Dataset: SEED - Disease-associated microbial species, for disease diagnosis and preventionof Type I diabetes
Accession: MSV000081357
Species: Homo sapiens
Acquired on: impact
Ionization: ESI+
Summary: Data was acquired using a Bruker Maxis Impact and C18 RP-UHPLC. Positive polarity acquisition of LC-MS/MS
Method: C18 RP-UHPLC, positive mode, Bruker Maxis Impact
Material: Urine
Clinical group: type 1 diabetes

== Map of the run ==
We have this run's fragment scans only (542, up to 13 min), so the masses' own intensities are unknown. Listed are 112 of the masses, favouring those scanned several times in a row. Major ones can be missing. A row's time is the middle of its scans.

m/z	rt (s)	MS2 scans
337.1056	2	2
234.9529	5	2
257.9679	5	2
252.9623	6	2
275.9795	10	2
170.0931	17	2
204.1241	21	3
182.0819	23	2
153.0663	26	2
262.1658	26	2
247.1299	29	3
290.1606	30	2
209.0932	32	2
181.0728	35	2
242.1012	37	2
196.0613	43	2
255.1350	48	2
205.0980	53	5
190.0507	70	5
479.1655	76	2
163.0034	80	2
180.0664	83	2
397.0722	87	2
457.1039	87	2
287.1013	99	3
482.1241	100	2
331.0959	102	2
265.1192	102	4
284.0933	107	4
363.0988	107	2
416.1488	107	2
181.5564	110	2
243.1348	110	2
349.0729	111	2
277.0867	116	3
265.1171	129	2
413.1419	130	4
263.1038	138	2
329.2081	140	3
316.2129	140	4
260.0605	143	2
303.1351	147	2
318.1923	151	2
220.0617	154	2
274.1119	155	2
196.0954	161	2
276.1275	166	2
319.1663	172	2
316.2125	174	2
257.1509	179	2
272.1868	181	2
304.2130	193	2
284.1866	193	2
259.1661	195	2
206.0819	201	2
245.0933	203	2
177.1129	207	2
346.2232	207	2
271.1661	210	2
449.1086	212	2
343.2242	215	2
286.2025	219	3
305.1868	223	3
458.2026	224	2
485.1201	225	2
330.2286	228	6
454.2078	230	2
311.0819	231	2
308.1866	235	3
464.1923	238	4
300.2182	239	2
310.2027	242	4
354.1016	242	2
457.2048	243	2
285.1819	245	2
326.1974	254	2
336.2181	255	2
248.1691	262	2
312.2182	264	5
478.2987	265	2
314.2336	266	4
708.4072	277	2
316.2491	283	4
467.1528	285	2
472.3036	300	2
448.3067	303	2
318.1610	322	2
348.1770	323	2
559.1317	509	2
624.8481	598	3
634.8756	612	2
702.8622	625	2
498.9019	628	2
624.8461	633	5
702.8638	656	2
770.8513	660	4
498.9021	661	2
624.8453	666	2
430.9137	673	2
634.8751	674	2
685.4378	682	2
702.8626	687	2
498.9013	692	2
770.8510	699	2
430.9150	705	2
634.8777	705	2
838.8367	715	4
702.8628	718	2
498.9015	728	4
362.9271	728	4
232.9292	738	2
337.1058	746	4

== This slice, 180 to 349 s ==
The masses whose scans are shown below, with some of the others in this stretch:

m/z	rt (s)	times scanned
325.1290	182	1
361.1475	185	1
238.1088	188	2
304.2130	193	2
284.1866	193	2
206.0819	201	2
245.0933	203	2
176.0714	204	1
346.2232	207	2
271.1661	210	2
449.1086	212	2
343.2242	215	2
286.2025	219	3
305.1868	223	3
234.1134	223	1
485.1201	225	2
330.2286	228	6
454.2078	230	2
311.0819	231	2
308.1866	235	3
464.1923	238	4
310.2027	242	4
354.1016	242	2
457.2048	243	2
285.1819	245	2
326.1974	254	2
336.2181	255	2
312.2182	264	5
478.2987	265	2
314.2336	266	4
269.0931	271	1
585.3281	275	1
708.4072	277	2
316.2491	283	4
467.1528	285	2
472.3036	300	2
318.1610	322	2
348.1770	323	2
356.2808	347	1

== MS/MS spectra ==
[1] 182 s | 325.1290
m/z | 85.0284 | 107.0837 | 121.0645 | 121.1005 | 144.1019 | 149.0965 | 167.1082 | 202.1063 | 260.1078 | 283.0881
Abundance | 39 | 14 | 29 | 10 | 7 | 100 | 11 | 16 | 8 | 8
Neutral losses: C6H8O6 to 149.0965. Small ions: 149.0965 C10H13O+, 144.1019 C7H14NO2+, 85.0284 C4H5O2+. No confident formula. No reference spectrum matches.

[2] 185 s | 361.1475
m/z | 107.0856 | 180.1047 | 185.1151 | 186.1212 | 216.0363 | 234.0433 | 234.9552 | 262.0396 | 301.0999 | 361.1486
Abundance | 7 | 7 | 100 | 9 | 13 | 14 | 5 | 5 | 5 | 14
Neutral losses: C6H8O6 to 185.1151. Small ions: 107.0856 C8H11+. No confident formula. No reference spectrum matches.

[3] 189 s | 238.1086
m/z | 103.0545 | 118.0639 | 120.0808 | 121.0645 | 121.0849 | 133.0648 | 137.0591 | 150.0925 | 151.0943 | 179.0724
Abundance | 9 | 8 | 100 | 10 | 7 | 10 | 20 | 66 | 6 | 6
Tentative composition C12H16NO4+. Another ion of the same compound would help confirm this. (p = 0.53).
Peaks: 137.0591 C8H9O2+ (loss of C4H7NO2); 133.0648 C9H9O+ (loss of C3H7NO3); 121.0645 C8H9O+ (loss of C4H7NO3); 120.0808 C8H10N+ (loss of C4H6O4); 103.0545 C8H7+ (loss of C4H9NO4)

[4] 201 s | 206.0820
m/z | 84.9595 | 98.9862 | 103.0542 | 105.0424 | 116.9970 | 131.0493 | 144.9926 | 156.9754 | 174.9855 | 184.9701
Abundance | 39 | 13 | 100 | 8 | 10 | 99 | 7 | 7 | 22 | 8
Ion formula C11H12NO3+; adduct and structure open. (p = 0.97).
Peaks: 131.0493 C9H7O+ (loss of C2H5NO2); 103.0542 C8H7+ (loss of C3H5NO3)

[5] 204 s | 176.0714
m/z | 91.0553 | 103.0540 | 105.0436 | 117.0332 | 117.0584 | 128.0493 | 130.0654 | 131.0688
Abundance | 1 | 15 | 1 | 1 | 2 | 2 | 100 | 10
C10H10NO2+; most likely C10H9NO2 as [M+H]+. No structure assigned. (p = 1.00). Class: Indoles and derivatives.
Peaks: 130.0654 C9H8N+ (loss of CH2O2); 103.0540 C8H7+ (loss of C2H3NO2)
Possible structures for C10H9NO2 [M+H]+ (probability): Indole-3-acetic acid, O=C(O)Cc1c[nH]c2ccccc12 (35%); something else (65%)

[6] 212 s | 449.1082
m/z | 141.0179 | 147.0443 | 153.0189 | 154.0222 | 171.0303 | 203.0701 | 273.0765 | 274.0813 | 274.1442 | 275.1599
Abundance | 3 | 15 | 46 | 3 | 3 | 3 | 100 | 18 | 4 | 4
Ion formula C21H21O11+; adduct and structure open. (p = 0.98). Class: Flavonoids.
Peaks: 273.0765 C15H13O5+ (loss of C6H8O6); 153.0189 C7H5O4+; 147.0443 C9H7O2+

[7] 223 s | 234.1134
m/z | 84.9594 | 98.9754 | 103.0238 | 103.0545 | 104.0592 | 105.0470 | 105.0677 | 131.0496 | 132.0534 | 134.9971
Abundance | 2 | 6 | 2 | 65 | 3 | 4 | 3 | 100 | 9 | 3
Ion formula C13H16NO3+; adduct and structure open. (p = 1.00). Class: Cinnamic acids and derivatives.
Peaks: 131.0496 C9H7O+ (loss of C4H9NO2); 103.0545 C8H7+ (loss of C5H9NO3)

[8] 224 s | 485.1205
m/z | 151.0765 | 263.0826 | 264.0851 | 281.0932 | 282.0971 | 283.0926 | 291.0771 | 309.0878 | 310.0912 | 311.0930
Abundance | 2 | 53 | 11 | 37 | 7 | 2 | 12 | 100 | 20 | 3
C23H21N2O10+; most likely C23H20N2O10 as [M+H]+. No structure assigned. (p = 0.75).
Peaks: 309.0878 C17H13N2O4+ (loss of C6H8O6); 291.0771 C17H11N2O3+ (loss of C6H10O7); 281.0932 C16H13N2O3+; 263.0826 C16H11N2O2+
Possible structures for C23H20N2O10 [M+H]+ (probability): O=C(OC1OC(C(=O)O)C(O)C(O)C1O)c1cc2c([nH]c3ccccc32)c(-c2ccc(CO)o2)n1 (in silico) (13%); O=C(O)c1cc2c3ccccc3n(C3OC(C(=O)O)C(O)C(O)C3O)c2c(-c2ccc(CO)o2)n1 (in silico) (3%); something else (84%)

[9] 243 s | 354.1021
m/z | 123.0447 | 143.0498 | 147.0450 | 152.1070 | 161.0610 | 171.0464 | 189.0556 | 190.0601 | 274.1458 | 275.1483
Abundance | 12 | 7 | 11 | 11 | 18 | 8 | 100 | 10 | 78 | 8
Small ions: 152.1070 C9H14NO+, 123.0447 C7H7O2+. No confident formula. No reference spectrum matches.

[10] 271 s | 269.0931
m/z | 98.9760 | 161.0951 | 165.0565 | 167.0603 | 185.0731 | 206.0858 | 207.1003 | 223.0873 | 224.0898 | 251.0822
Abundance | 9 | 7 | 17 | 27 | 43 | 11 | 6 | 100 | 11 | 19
Neutral losses: H2O to 251.0822, CH2O2 to 223.0873. No confident formula. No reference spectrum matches.

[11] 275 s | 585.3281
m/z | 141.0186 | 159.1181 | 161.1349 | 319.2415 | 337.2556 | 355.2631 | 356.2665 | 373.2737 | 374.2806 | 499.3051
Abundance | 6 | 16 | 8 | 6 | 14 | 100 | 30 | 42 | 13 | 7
Ion formula C30H49O11+; adduct and structure open. (p = 0.99). Class: Steroids and steroid derivatives.
Peaks: 374.2806 C24H38O3+•; 373.2737 C24H37O3+; 355.2631 C24H35O2+; 319.2415 C24H31+; 141.0186 C6H5O4+
Possible structures for C30H48O11 [M+H]+ (probability): hyocholate 6-O-(beta-glucuronate), CC(CCC(=O)O)C1CCC2C3C(O)C(OC4OC(C(=O)O)C(O)C(O)C4O)C4CC(O)CCC4(C)C3CCC12C (8%); CC(CCC(=O)O)C1CCC2C3C(OC4OC(C(=O)O)C(O)C(O)C4O)C(O)C4CC(O)CCC4(C)C3CCC12C (6%); something else (86%)

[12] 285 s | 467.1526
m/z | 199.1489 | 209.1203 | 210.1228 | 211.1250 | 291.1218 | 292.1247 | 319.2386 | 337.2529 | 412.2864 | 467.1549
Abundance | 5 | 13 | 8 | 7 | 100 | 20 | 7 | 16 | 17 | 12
C20H28NaO11+; most likely C20H28O11 as [M+Na]+. No structure assigned. (p = 0.94).
Peaks: 467.1549 C20H28NaO11+ (precursor); 199.1489 C15H19+

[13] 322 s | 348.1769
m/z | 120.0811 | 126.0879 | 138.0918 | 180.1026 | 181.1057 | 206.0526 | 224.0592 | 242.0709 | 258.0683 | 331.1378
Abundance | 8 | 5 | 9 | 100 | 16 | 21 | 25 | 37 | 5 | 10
Small ions: 138.0918 C8H12NO+, 120.0811 C8H10N+. No confident formula. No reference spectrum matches.

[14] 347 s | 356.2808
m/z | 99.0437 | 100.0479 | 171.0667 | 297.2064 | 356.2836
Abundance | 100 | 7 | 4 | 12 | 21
Ion formula C20H38NO4+; adduct and structure open. (p = 0.95).
Peaks: 356.2836 C20H38NO4+ (precursor); 297.2064 C17H29O4+ (loss of C3H9N); 99.0437 C5H7O2+

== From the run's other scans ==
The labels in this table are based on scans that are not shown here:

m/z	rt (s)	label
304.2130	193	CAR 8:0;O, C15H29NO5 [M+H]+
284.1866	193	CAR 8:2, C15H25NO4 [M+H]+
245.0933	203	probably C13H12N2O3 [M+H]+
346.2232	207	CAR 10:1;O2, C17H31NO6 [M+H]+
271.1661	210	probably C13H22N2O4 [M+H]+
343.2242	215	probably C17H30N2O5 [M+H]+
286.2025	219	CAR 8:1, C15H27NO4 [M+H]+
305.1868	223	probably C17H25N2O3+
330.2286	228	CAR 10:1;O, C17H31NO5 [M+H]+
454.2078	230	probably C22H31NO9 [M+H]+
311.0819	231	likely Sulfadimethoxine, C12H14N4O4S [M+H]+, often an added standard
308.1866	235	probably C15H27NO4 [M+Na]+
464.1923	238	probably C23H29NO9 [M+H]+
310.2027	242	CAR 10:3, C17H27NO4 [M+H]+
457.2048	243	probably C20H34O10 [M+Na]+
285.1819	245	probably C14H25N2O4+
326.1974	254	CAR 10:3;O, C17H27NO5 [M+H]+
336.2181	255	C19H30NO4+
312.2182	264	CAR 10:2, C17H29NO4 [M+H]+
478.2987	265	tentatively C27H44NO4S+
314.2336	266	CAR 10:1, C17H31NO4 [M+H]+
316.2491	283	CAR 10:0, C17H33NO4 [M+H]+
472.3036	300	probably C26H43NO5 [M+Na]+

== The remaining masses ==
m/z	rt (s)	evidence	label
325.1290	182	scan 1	unassigned
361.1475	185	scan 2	unassigned
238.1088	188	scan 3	tentatively C12H16NO4+
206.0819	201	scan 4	C11H12NO3+
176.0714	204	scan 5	probably C10H9NO2 [M+H]+
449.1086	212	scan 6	C21H21O11+
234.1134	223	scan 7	C13H16NO3+
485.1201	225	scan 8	probably C23H20N2O10 [M+H]+
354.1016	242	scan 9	unassigned
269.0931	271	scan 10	unassigned
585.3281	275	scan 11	C30H49O11+
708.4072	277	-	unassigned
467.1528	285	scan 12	probably C20H28O11 [M+Na]+
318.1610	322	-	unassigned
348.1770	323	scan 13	unassigned
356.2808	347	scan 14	C20H38NO4+